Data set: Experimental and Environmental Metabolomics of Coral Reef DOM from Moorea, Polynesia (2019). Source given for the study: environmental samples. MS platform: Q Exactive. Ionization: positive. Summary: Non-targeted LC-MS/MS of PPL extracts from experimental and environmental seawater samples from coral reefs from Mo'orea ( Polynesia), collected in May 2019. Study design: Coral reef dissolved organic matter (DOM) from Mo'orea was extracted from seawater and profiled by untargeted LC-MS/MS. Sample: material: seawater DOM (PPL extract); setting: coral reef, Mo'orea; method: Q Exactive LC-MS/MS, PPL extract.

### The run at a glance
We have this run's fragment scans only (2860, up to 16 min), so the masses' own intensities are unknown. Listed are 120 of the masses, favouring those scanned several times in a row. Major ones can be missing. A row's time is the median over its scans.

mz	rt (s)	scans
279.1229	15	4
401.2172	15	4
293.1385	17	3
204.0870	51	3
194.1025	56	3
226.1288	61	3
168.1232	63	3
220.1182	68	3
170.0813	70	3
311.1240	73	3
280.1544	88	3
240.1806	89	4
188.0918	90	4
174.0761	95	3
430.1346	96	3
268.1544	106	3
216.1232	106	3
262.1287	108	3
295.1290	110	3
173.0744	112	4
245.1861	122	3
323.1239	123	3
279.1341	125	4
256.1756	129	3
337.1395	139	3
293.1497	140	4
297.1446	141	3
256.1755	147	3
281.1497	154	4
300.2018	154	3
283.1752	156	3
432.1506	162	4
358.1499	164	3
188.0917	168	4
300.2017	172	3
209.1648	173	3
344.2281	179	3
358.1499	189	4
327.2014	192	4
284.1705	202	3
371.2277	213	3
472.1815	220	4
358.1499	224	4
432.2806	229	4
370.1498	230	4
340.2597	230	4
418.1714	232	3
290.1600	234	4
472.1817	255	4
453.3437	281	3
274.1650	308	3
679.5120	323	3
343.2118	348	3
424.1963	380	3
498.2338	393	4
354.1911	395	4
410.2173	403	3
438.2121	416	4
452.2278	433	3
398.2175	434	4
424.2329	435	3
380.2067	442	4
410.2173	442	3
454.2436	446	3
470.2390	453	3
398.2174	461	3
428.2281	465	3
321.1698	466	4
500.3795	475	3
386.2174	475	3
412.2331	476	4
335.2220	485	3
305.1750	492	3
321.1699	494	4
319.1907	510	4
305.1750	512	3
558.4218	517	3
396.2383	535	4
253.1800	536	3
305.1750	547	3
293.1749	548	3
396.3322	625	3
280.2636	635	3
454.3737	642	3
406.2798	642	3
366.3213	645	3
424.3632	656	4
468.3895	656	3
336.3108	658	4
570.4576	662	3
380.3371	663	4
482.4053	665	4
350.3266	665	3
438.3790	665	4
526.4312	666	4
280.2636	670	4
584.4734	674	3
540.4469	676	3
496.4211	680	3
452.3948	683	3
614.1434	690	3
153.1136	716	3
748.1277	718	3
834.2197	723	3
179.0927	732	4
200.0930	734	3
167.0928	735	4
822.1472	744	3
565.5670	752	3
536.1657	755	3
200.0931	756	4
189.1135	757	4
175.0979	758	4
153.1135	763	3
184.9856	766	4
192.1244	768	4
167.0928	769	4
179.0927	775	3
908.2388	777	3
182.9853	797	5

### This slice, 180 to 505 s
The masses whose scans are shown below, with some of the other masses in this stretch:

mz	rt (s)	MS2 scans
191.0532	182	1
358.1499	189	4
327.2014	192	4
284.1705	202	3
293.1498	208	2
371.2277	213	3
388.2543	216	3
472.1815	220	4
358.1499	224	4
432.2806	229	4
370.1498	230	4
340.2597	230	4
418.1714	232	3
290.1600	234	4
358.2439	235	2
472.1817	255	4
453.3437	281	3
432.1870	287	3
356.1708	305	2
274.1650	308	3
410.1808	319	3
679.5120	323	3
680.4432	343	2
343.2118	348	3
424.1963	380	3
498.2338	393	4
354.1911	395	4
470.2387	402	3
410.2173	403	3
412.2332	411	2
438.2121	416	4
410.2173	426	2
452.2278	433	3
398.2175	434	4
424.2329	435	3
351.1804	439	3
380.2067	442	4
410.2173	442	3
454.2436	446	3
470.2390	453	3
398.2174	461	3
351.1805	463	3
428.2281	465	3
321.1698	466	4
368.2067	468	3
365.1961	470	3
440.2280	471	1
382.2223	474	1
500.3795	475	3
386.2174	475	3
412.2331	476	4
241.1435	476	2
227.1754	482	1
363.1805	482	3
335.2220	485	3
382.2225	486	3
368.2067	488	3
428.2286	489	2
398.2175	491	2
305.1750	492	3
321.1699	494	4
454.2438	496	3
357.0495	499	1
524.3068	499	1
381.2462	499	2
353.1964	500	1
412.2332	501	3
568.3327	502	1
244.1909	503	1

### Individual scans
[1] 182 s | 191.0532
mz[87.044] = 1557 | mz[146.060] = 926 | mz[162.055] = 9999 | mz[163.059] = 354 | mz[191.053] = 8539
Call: Likely formula C10H7NO3 ([M+H]+, ion C10H8NO3+). What was isolated is the M+1 isotope of that ion.

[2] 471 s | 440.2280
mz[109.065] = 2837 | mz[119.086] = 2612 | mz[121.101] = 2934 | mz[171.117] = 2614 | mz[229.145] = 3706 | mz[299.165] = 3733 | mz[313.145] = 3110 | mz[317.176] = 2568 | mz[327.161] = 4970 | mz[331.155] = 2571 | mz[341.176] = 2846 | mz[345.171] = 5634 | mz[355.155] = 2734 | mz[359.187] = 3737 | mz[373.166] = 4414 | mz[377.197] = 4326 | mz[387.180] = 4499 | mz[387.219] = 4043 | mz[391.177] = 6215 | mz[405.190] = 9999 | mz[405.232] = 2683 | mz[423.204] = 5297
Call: Likely formula C22H30O8 ([M+NH4]+, ion C22H34NO8+).
Fragment ions:
  405.190 C22H29O7+ loss of H2O + NH3
  391.177 C21H27O7+
  387.180 C22H27O6+ loss of 2 H2O + NH3
  377.197 C21H29O6+ loss of CH5NO2
  373.166 C21H25O6+
  359.187 C21H27O5+
  355.155 C21H23O5+
  345.171 C20H25O5+
  341.176 C21H25O4+
  331.155 C19H23O5+
  327.161 C20H23O4+
  317.176 C19H25O4+
  313.145 C19H21O4+
  299.165 C19H23O3+
  229.145 C12H21O4+
  171.117 C13H15+
  121.101 C9H13+
  119.086 C9H11+
  109.065 C7H9O+

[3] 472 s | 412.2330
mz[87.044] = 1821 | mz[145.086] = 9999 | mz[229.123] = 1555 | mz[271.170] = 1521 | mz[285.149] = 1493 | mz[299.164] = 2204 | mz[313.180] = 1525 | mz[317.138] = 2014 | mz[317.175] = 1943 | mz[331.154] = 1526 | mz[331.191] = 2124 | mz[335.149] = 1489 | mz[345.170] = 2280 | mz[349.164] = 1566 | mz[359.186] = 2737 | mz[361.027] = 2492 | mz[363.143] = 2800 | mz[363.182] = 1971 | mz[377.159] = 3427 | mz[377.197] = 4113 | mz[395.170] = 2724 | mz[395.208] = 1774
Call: Likely formula C21H30O7 ([M+NH4]+, ion C21H34NO7+).
Fragment ions:
  395.208 C21H31O7+ loss of NH3
  377.197 C21H29O6+ loss of H2O + NH3
  363.182 C20H27O6+
  359.186 C21H27O5+ loss of 2 H2O + NH3
  349.164 C19H25O6+
  345.170 C20H25O5+
  335.149 C18H23O6+
  331.191 C20H27O4+
  331.154 C19H23O5+
  317.175 C19H25O4+
  317.138 C18H21O5+
  313.180 C20H25O3+
  299.164 C19H23O3+
  285.149 C18H21O3+
  271.170 C18H23O2+
  145.086 C7H13O3+
  87.044 C4H7O2+

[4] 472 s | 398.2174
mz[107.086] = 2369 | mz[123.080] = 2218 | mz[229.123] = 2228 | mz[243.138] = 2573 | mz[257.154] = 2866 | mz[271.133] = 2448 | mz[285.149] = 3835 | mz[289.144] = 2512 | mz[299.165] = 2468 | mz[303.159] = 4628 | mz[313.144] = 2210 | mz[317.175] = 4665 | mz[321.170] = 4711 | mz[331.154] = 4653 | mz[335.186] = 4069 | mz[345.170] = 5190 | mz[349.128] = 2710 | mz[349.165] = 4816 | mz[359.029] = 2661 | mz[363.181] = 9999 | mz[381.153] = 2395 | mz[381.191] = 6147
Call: Likely formula C20H28O7 ([M+NH4]+, ion C20H32NO7+).
Fragment ions:
  381.191 C20H29O7+ loss of NH3
  363.181 C20H27O6+ loss of H2O + NH3
  349.165 C19H25O6+
  345.170 C20H25O5+ loss of 2 H2O + NH3
  335.186 C19H27O5+ loss of CH5NO2
  331.154 C19H23O5+
  321.170 C18H25O5+ loss of C2H7NO2
  317.175 C19H25O4+
  313.144 C19H21O4+
  303.159 C18H23O4+
  299.165 C19H23O3+
  289.144 C17H21O4+
  285.149 C18H21O3+
  271.133 C17H19O3+
  257.154 C17H21O2+
  123.080 C8H11O+
  107.086 C8H11+

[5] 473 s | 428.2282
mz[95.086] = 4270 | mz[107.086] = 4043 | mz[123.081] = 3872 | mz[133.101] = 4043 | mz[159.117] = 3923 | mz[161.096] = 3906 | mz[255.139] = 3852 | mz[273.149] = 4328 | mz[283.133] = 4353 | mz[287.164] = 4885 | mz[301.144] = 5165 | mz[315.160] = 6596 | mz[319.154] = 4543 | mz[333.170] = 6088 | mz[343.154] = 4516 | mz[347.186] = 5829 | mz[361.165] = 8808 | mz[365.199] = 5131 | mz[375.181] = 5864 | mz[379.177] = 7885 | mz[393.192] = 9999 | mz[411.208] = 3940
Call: Likely formula C21H30O8 ([M+NH4]+, ion C21H34NO8+).
Fragment ions:
  393.192 C21H29O7+ loss of H2O + NH3
  375.181 C21H27O6+ loss of 2 H2O + NH3
  361.165 C20H25O6+
  347.186 C20H27O5+
  343.154 C20H23O5+
  333.170 C19H25O5+
  319.154 C18H23O5+
  315.160 C19H23O4+
  301.144 C18H21O4+
  287.164 C18H23O3+
  283.133 C18H19O3+
  161.096 C11H13O+
  159.117 C12H15+
  133.101 C10H13+
  123.081 C8H11O+
  107.086 C8H11+
  95.086 C7H11+

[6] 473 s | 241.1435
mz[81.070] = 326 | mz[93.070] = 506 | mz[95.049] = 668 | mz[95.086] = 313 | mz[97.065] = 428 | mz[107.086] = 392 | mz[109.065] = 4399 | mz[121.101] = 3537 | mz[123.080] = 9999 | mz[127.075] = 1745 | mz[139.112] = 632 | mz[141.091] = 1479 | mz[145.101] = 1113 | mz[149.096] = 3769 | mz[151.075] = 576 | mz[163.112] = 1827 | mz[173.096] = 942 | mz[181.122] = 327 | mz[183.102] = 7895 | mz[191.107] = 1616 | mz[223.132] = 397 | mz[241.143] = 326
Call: Composition C13H21O4+; not identified further.
Fragment ions:
  241.143 precursor
  191.107 C12H15O2+
  183.102 C10H15O3+ loss of C3H6O
  173.096 C12H13O+
  163.112 C11H15O+ loss of C2H6O3
  151.075 C9H11O2+ loss of C4H10O2
  149.096 C10H13O+ loss of C3H8O3
  145.101 C11H13+
  141.091 C8H13O2+
  139.112 C9H15O+
  127.075 C7H11O2+
  123.080 C8H11O+
  121.101 C9H13+
  109.065 C7H9O+
  97.065 C6H9O+
  95.049 C6H7O+
  93.070 C7H9+

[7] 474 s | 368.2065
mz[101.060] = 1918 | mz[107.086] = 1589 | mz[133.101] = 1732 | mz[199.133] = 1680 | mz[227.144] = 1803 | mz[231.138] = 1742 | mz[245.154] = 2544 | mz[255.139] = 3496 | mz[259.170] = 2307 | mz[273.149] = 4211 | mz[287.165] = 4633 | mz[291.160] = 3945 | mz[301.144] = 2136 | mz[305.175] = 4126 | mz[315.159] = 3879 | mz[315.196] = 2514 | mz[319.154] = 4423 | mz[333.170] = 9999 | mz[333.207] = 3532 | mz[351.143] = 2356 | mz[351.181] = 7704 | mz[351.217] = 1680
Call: Likely formula C19H26O6 ([M+NH4]+, ion C19H30NO6+).
Fragment ions:
  351.181 C19H27O6+ loss of NH3
  333.170 C19H25O5+ loss of H2O + NH3
  319.154 C18H23O5+
  315.159 C19H23O4+ loss of 2 H2O + NH3
  305.175 C18H25O4+ loss of CH5NO2
  301.144 C18H21O4+
  291.160 C17H23O4+ loss of C2H7NO2
  287.165 C18H23O3+
  273.149 C17H21O3+
  259.170 C17H23O2+
  255.139 C17H19O2+
  245.154 C16H21O2+
  231.138 C15H19O2+
  227.144 C16H19O+
  199.133 C11H19O3+
  133.101 C10H13+
  107.086 C8H11+
  101.060 C5H9O2+

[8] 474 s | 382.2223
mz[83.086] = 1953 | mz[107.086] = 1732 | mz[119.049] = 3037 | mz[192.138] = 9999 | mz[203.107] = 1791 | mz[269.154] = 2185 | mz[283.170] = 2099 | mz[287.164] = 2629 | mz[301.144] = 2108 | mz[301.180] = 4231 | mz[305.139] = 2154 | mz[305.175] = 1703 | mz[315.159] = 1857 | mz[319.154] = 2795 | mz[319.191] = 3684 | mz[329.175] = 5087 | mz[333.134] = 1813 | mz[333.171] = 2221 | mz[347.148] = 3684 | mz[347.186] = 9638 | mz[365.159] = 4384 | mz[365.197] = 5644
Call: Composition C20H32NO6+; not identified further.
Fragment ions:
  365.197 C20H29O6+ loss of NH3
  347.186 C20H27O5+ loss of H2O + NH3
  333.171 C19H25O5+
  329.175 C20H25O4+ loss of 2 H2O + NH3
  319.191 C19H27O4+ loss of CH5NO2
  319.154 C18H23O5+
  315.159 C19H23O4+
  305.175 C18H25O4+ loss of C2H7NO2
  305.139 C17H21O5+
  301.180 C19H25O3+
  301.144 C18H21O4+
  287.164 C18H23O3+
  283.170 C19H23O2+
  269.154 C18H21O2+
  203.107 C13H15O2+
  192.138 C12H18NO+
  119.049 C8H7O+
  107.086 C8H11+
  83.086 C6H11+

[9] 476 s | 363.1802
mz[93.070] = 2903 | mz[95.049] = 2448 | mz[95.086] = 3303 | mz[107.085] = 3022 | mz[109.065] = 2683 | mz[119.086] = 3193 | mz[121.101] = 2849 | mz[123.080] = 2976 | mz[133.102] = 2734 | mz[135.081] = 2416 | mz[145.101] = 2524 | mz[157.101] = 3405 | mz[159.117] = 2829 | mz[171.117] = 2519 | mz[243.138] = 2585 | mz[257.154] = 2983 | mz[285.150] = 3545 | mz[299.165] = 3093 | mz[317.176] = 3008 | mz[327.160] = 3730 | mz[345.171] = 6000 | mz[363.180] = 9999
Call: Composition C20H27O6+; not identified further.
Fragment ions:
  363.180 precursor
  345.171 C20H25O5+ loss of H2O
  327.160 C20H23O4+ loss of 2 H2O
  317.176 C19H25O4+ loss of CH2O2
  299.165 C19H23O3+ loss of CH2O2 + H2O
  285.150 C18H21O3+ loss of C2H6O3
  257.154 C17H21O2+
  243.138 C16H19O2+
  171.117 C13H15+
  159.117 C12H15+
  157.101 C12H13+
  145.101 C11H13+
  135.081 C9H11O+
  133.102 C10H13+
  123.080 C8H11O+
  121.101 C9H13+
  119.086 C9H11+
  109.065 C7H9O+
  107.085 C8H11+
  95.086 C7H11+
  95.049 C6H7O+
  93.070 C7H9+

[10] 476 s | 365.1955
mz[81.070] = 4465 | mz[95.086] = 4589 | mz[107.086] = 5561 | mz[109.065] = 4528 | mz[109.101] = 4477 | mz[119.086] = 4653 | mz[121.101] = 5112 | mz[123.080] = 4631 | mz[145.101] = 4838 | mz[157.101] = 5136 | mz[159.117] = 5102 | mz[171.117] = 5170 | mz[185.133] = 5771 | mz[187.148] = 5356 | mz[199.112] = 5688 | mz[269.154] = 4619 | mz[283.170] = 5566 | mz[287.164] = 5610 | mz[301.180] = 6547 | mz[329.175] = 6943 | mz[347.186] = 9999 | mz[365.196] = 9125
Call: Composition C20H29O6+; not identified further.
Fragment ions:
  365.196 precursor
  347.186 C20H27O5+ loss of H2O
  329.175 C20H25O4+ loss of 2 H2O
  301.180 C19H25O3+ loss of CH2O2 + H2O
  287.164 C18H23O3+ loss of C2H6O3
  283.170 C19H23O2+
  269.154 C18H21O2+
  199.112 C14H15O+
  187.148 C14H19+
  185.133 C14H17+
  171.117 C13H15+
  159.117 C12H15+
  157.101 C12H13+
  145.101 C11H13+
  123.080 C8H11O+
  121.101 C9H13+
  119.086 C9H11+
  109.101 C8H13+
  109.065 C7H9O+
  107.086 C8H11+
  95.086 C7H11+
  81.070 C6H9+

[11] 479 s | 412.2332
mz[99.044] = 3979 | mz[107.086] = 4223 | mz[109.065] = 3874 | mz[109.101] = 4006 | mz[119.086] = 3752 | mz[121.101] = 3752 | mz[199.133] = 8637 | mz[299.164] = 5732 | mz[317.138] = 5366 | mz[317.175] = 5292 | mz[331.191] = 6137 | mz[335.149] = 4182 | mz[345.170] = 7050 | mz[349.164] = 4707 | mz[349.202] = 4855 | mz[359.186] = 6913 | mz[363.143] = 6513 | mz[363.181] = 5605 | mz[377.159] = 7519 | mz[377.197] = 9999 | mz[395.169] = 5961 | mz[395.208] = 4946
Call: Likely formula C21H30O7 ([M+NH4]+, ion C21H34NO7+).
Fragment ions:
  395.208 C21H31O7+ loss of NH3
  377.197 C21H29O6+ loss of H2O + NH3
  363.181 C20H27O6+
  359.186 C21H27O5+ loss of 2 H2O + NH3
  349.202 C20H29O5+ loss of CH5NO2
  349.164 C19H25O6+
  345.170 C20H25O5+
  335.149 C18H23O6+
  331.191 C20H27O4+
  317.175 C19H25O4+
  317.138 C18H21O5+
  299.164 C19H23O3+
  199.133 C11H19O3+
  121.101 C9H13+
  119.086 C9H11+
  109.101 C8H13+
  109.065 C7H9O+
  107.086 C8H11+
  99.044 C5H7O2+

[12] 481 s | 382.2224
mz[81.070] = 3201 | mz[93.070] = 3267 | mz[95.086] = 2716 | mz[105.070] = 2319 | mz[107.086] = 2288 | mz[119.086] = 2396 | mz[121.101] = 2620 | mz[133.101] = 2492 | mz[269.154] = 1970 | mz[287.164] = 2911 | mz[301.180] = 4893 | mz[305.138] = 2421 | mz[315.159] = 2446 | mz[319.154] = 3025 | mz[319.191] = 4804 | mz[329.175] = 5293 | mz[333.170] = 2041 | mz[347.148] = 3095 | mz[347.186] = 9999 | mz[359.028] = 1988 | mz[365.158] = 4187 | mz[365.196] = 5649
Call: Likely formula C20H28O6 ([M+NH4]+, ion C20H32NO6+).
Fragment ions:
  365.196 C20H29O6+ loss of NH3
  347.186 C20H27O5+ loss of H2O + NH3
  333.170 C19H25O5+
  329.175 C20H25O4+ loss of 2 H2O + NH3
  319.191 C19H27O4+ loss of CH5NO2
  319.154 C18H23O5+
  315.159 C19H23O4+
  305.138 C17H21O5+
  301.180 C19H25O3+
  287.164 C18H23O3+
  269.154 C18H21O2+
  133.101 C10H13+
  121.101 C9H13+
  119.086 C9H11+
  107.086 C8H11+
  105.070 C8H9+
  95.086 C7H11+
  93.070 C7H9+
  81.070 C6H9+

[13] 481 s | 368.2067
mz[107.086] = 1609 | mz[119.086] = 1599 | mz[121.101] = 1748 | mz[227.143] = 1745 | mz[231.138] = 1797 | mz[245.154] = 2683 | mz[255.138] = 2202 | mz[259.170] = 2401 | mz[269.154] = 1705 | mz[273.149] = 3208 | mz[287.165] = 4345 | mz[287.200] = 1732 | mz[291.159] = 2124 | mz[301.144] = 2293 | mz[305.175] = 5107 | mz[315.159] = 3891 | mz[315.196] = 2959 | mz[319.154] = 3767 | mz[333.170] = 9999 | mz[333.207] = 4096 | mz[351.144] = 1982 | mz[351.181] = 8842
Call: Likely formula C19H26O6 ([M+NH4]+, ion C19H30NO6+).
Fragment ions:
  351.181 C19H27O6+ loss of NH3
  333.170 C19H25O5+ loss of H2O + NH3
  319.154 C18H23O5+
  315.159 C19H23O4+ loss of 2 H2O + NH3
  305.175 C18H25O4+ loss of CH5NO2
  301.144 C18H21O4+
  291.159 C17H23O4+ loss of C2H7NO2
  287.165 C18H23O3+
  273.149 C17H21O3+
  269.154 C18H21O2+
  259.170 C17H23O2+
  255.138 C17H19O2+
  245.154 C16H21O2+
  231.138 C15H19O2+
  227.143 C16H19O+
  121.101 C9H13+
  119.086 C9H11+
  107.086 C8H11+

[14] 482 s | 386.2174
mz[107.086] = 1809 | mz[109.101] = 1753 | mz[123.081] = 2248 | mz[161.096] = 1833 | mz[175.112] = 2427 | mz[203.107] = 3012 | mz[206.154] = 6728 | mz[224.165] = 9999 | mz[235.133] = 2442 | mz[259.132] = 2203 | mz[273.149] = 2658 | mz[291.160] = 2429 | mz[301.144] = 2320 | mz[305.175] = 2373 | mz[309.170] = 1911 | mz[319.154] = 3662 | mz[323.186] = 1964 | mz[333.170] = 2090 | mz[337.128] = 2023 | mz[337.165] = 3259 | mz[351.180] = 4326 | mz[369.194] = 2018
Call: Composition C19H32NO7+; not identified further.
Fragment ions:
  351.180 C19H27O6+ loss of H2O + NH3
  337.165 C18H25O6+
  333.170 C19H25O5+ loss of 2 H2O + NH3
  323.186 C18H27O5+ loss of CH5NO2
  319.154 C18H23O5+
  309.170 C17H25O5+ loss of C2H7NO2
  305.175 C18H25O4+
  301.144 C18H21O4+
  291.160 C17H23O4+
  273.149 C17H21O3+
  259.132 C16H19O3+
  235.133 C14H19O3+
  224.165 C13H22NO2+
  206.154 C13H20NO+
  203.107 C13H15O2+
  175.112 C12H15O+
  161.096 C11H13O+
  123.081 C8H11O+
  109.101 C8H13+
  107.086 C8H11+

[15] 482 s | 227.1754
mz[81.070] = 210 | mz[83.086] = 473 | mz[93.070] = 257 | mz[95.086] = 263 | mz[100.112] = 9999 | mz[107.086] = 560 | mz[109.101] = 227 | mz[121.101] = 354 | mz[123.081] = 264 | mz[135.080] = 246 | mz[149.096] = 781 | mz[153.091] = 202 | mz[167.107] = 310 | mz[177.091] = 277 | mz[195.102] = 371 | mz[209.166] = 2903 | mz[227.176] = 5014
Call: Composition C12H23N2O2+; not identified further.
Fragment ions:
  227.176 precursor
  209.166 C12H21N2O+ loss of H2O
  149.096 C10H13O+
  107.086 C8H11+
  100.112 C6H14N+
  83.086 C6H11+

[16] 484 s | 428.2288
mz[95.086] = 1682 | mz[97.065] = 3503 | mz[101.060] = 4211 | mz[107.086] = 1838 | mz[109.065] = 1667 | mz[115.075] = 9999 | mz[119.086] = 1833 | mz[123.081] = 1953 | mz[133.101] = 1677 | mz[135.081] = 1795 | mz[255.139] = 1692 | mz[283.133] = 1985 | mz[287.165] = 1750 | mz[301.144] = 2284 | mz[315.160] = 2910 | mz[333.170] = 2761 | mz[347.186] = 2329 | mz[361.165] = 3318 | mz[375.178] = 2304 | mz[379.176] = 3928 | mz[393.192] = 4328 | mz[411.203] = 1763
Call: Likely formula C21H30O8 ([M+NH4]+, ion C21H34NO8+).
Fragment ions:
  411.203 C21H31O8+ loss of NH3
  393.192 C21H29O7+ loss of H2O + NH3
  379.176 C20H27O7+
  361.165 C20H25O6+
  347.186 C20H27O5+
  333.170 C19H25O5+
  315.160 C19H23O4+
  301.144 C18H21O4+
  287.165 C18H23O3+
  283.133 C18H19O3+
  135.081 C9H11O+
  133.101 C10H13+
  123.081 C8H11O+
  119.086 C9H11+
  115.075 C6H11O2+
  109.065 C7H9O+
  107.086 C8H11+
  101.060 C5H9O2+
  97.065 C6H9O+
  95.086 C7H11+

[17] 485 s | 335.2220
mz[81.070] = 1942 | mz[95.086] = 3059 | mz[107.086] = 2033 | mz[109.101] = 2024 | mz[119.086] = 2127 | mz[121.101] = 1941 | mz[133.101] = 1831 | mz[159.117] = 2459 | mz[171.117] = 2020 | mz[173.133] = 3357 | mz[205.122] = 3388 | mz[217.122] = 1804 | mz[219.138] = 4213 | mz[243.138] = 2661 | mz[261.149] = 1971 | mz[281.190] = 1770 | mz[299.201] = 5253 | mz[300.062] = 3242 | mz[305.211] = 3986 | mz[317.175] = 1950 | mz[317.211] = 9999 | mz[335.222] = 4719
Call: Composition C20H31O4+; not identified further.
Fragment ions:
  335.222 precursor
  317.211 C20H29O3+ loss of H2O
  305.211 C19H29O3+ loss of CH2O
  299.201 C20H27O2+ loss of 2 H2O
  281.190 C20H25O+ loss of 3 H2O
  261.149 C16H21O3+ loss of C4H10O
  219.138 C14H19O2+
  217.122 C14H17O2+
  205.122 C13H17O2+
  173.133 C13H17+
  171.117 C13H15+
  159.117 C12H15+
  133.101 C10H13+
  121.101 C9H13+
  119.086 C9H11+
  109.101 C8H13+
  107.086 C8H11+
  95.086 C7H11+
  81.070 C6H9+

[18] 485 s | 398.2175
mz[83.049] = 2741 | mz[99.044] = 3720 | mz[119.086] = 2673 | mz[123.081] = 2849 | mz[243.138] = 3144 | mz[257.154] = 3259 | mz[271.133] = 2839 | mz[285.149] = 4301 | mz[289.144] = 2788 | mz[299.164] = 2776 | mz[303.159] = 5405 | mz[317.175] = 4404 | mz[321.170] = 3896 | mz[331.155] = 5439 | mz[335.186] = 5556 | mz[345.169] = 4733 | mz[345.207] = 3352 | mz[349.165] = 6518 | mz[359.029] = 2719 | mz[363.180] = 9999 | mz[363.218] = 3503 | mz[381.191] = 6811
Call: Likely formula C20H28O7 ([M+NH4]+, ion C20H32NO7+).
Fragment ions:
  381.191 C20H29O7+ loss of NH3
  363.180 C20H27O6+ loss of H2O + NH3
  349.165 C19H25O6+
  345.169 C20H25O5+ loss of 2 H2O + NH3
  335.186 C19H27O5+ loss of CH5NO2
  331.155 C19H23O5+
  321.170 C18H25O5+ loss of C2H7NO2
  317.175 C19H25O4+
  303.159 C18H23O4+
  299.164 C19H23O3+
  289.144 C17H21O4+
  285.149 C18H21O3+
  271.133 C17H19O3+
  257.154 C17H21O2+
  123.081 C8H11O+
  119.086 C9H11+
  99.044 C5H7O2+
  83.049 C5H7O+

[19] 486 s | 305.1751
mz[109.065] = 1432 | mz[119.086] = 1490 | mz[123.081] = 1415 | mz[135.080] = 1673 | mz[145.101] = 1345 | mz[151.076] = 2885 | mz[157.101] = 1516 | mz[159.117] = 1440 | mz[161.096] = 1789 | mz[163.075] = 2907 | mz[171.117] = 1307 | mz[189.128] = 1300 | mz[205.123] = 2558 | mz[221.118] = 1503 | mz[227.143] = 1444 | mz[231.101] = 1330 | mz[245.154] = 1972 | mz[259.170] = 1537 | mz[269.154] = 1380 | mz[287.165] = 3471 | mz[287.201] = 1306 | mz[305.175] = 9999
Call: Composition C18H25O4+; not identified further.
Fragment ions:
  305.175 precursor
  287.165 C18H23O3+ loss of H2O
  269.154 C18H21O2+ loss of 2 H2O
  259.170 C17H23O2+ loss of CH2O2
  245.154 C16H21O2+ loss of C2H4O2
  231.101 C14H15O3+ loss of C4H10O
  227.143 C16H19O+ loss of C2H6O3
  221.118 C13H17O3+ loss of C5H8O
  205.123 C13H17O2+
  189.128 C13H17O+
  171.117 C13H15+
  163.075 C10H11O2+
  161.096 C11H13O+
  159.117 C12H15+
  157.101 C12H13+
  151.076 C9H11O2+
  145.101 C11H13+
  135.080 C9H11O+
  123.081 C8H11O+
  119.086 C9H11+
  109.065 C7H9O+

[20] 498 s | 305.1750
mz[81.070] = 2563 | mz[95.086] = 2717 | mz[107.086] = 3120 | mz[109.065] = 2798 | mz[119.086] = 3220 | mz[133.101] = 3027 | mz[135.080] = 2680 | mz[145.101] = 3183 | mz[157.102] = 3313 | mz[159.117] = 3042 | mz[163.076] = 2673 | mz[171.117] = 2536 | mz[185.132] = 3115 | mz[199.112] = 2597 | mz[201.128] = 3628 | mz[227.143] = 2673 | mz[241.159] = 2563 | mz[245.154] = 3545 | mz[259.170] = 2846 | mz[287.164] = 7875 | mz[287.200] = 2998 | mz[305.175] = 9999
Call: Composition C18H25O4+; not identified further.
Fragment ions:
  305.175 precursor
  287.164 C18H23O3+ loss of H2O
  259.170 C17H23O2+ loss of CH2O2
  245.154 C16H21O2+ loss of C2H4O2
  241.159 C17H21O+ loss of CH2O2 + H2O
  227.143 C16H19O+ loss of C2H6O3
  201.128 C14H17O+
  199.112 C14H15O+
  185.132 C14H17+
  171.117 C13H15+
  163.076 C10H11O2+
  159.117 C12H15+
  157.102 C12H13+
  145.101 C11H13+
  135.080 C9H11O+
  133.101 C10H13+
  119.086 C9H11+
  109.065 C7H9O+
  107.086 C8H11+
  95.086 C7H11+
  81.070 C6H9+

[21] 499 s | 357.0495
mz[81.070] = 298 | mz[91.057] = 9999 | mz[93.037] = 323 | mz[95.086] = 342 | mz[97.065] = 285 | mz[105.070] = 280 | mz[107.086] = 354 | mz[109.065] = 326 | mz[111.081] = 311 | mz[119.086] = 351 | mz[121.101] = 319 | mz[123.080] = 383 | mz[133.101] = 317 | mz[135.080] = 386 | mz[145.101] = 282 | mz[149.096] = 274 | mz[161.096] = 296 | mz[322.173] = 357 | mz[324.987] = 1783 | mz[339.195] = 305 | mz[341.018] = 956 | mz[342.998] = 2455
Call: Candidate ion formulas, none certain: C15H18ClN2O2S2+, score 0.08. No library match.

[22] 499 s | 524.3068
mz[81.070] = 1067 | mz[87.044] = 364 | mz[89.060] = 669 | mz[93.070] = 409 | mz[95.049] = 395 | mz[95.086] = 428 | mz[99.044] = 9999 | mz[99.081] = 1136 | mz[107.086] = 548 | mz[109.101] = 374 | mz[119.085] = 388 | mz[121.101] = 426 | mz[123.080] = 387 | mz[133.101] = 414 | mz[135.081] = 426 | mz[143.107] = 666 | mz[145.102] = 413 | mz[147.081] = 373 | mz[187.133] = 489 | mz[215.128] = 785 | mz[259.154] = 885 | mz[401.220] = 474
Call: Likely formula C24H42O11 ([M+NH4]+, ion C24H46NO11+).
Fragment ions:
  259.154 C13H23O5+
  215.128 C11H19O4+
  187.133 C10H19O3+
  145.102 C11H13+
  143.107 C8H15O2+
  135.081 C9H11O+
  133.101 C10H13+
  121.101 C9H13+
  107.086 C8H11+
  99.081 C6H11O+
  99.044 C5H7O2+
  95.086 C7H11+
  93.070 C7H9+
  89.060 C4H9O2+
  81.070 C6H9+

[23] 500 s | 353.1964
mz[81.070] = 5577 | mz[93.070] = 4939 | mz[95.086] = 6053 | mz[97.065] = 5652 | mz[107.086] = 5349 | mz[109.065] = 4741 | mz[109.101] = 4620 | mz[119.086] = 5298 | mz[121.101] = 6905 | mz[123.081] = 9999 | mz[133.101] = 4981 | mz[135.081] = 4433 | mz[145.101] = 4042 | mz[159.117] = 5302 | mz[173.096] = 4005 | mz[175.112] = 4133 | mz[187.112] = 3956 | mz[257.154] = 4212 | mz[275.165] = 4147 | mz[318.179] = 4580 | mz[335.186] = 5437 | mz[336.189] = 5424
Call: Composition C19H29O6+; not identified further.
Fragment ions:
  335.186 C19H27O5+ loss of H2O
  275.165 C17H23O3+ loss of C2H6O3
  257.154 C17H21O2+
  187.112 C13H15O+
  175.112 C12H15O+
  173.096 C12H13O+
  159.117 C12H15+
  145.101 C11H13+
  135.081 C9H11O+
  133.101 C10H13+
  123.081 C8H11O+
  121.101 C9H13+
  119.086 C9H11+
  109.101 C8H13+
  109.065 C7H9O+
  107.086 C8H11+
  97.065 C6H9O+
  95.086 C7H11+
  93.070 C7H9+
  81.070 C6H9+

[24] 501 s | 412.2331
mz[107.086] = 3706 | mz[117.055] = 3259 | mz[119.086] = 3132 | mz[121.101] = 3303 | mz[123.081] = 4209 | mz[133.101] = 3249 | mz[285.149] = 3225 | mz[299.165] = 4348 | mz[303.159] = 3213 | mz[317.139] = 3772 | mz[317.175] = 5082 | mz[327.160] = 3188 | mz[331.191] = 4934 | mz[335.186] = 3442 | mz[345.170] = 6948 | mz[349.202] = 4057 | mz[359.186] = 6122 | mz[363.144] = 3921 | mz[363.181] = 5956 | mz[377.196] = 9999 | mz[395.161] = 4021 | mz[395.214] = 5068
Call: Likely formula C21H30O7 ([M+NH4]+, ion C21H34NO7+).
Fragment ions:
  377.196 C21H29O6+ loss of H2O + NH3
  363.181 C20H27O6+
  359.186 C21H27O5+ loss of 2 H2O + NH3
  349.202 C20H29O5+ loss of CH5NO2
  345.170 C20H25O5+
  335.186 C19H27O5+ loss of C2H7NO2
  331.191 C20H27O4+
  327.160 C20H23O4+
  317.175 C19H25O4+
  317.139 C18H21O5+
  303.159 C18H23O4+
  299.165 C19H23O3+
  285.149 C18H21O3+
  133.101 C10H13+
  123.081 C8H11O+
  121.101 C9H13+
  119.086 C9H11+
  117.055 C5H9O3+
  107.086 C8H11+

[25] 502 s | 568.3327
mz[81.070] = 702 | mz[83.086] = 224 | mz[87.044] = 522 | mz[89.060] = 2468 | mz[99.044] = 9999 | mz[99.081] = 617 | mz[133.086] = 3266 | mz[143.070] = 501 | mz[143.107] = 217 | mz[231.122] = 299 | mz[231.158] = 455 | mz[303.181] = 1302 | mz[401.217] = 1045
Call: Likely formula C26H46O12 ([M+NH4]+, ion C26H50NO12+).
Fragment ions:
  303.181 C15H27O6+
  231.158 C12H23O4+
  143.070 C7H11O3+
  133.086 C6H13O3+
  99.081 C6H11O+
  99.044 C5H7O2+
  89.060 C4H9O2+
  87.044 C4H7O2+
  81.070 C6H9+

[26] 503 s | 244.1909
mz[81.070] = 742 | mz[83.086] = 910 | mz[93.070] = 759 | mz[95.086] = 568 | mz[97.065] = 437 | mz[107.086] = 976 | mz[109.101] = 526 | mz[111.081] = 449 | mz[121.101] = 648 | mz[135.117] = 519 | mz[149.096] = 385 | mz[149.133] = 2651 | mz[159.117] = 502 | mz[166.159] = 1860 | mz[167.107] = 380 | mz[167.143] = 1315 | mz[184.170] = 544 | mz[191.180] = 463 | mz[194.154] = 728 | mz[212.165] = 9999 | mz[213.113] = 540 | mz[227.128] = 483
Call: Likely formula C13H25NO3 ([M+H]+, ion C13H26NO3+).
Fragment ions:
  212.165 C12H22NO2+ loss of CH4O
  194.154 C12H20NO+
  184.170 C11H22NO+ loss of C2H4O2
  167.143 C11H19O+ loss of C2H7NO2
  166.159 C11H20N+ loss of C2H6O3
  159.117 C12H15+
  149.133 C11H17+
  135.117 C10H15+
  121.101 C9H13+
  111.081 C7H11O+
  109.101 C8H13+
  107.086 C8H11+
  97.065 C6H9O+
  95.086 C7H11+
  93.070 C7H9+
  83.086 C6H11+
  81.070 C6H9+

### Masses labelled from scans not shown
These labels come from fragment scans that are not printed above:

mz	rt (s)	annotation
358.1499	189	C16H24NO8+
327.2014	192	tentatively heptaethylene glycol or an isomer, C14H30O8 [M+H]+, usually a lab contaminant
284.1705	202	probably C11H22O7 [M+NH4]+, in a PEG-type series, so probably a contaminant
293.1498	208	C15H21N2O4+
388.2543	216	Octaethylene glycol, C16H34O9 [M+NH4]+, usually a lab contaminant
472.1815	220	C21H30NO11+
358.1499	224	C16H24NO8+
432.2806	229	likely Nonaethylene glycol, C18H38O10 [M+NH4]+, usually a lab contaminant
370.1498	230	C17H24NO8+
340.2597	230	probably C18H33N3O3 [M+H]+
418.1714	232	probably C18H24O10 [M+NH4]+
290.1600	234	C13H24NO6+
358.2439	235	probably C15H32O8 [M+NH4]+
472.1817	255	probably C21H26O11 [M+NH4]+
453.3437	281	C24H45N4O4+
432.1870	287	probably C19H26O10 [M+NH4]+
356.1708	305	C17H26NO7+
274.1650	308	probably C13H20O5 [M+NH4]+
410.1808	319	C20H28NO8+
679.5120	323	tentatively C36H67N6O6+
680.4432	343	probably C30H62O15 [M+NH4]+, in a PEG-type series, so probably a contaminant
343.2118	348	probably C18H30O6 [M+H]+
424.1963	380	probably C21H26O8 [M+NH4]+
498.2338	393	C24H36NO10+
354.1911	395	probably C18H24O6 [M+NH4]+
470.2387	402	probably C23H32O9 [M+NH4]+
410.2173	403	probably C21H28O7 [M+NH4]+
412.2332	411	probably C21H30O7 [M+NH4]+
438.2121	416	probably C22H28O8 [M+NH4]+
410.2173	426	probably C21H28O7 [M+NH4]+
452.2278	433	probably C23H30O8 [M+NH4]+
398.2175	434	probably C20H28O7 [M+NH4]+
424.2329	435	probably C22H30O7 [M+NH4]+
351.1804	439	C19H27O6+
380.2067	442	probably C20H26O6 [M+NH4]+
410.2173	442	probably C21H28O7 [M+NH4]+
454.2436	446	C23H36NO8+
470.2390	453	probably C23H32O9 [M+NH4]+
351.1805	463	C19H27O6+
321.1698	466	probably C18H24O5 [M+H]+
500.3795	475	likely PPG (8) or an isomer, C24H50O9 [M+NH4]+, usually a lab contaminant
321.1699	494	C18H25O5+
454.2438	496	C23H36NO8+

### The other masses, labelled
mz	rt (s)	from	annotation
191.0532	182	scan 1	perhaps an isotope peak of C10H8NO3+
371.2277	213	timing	probably [M+H]+ of the molecule that gives 388.2543 (Octaethylene glycol), usually a lab contaminant
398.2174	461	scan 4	probably C20H28O7 [M+NH4]+
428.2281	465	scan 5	probably C21H30O8 [M+NH4]+
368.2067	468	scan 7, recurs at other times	probably C19H26O6 [M+NH4]+ (perhaps background, or a peak's tail)
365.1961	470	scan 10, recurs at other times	C20H29O6+ (perhaps background, or a peak's tail)
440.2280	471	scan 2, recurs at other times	probably C22H30O8 [M+NH4]+ (perhaps background, or a peak's tail)
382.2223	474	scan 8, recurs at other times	C20H32NO6+ (perhaps background, or a peak's tail)
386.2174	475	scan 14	C19H32NO7+
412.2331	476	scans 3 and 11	probably C21H30O7 [M+NH4]+
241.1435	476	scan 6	C13H21O4+
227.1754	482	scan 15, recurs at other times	C12H23N2O2+ (perhaps background, or a peak's tail)
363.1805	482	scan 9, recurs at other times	C20H27O6+ (perhaps background, or a peak's tail)
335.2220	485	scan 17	C20H31O4+
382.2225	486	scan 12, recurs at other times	probably C20H28O6 [M+NH4]+ (perhaps background, or a peak's tail)
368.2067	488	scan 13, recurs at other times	probably C19H26O6 [M+NH4]+ (perhaps background, or a peak's tail)
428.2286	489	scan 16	probably C21H30O8 [M+NH4]+
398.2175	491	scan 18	probably C20H28O7 [M+NH4]+
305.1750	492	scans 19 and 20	C18H25O4+
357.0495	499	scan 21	no label
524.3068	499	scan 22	probably C24H42O11 [M+NH4]+, in a PEG-type series, so probably a contaminant
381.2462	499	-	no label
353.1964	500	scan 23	C19H29O6+
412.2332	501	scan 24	probably C21H30O7 [M+NH4]+
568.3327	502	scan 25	probably C26H46O12 [M+NH4]+, in a PEG-type series, so probably a contaminant
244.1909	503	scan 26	probably C13H25NO3 [M+H]+

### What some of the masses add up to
- At 216 s, 2 masses probably come from one molecule, Octaethylene glycol (C16H34O9), usually a lab contaminant: 388.2543 [M+NH4]+ and 371.2277 [M+H]+.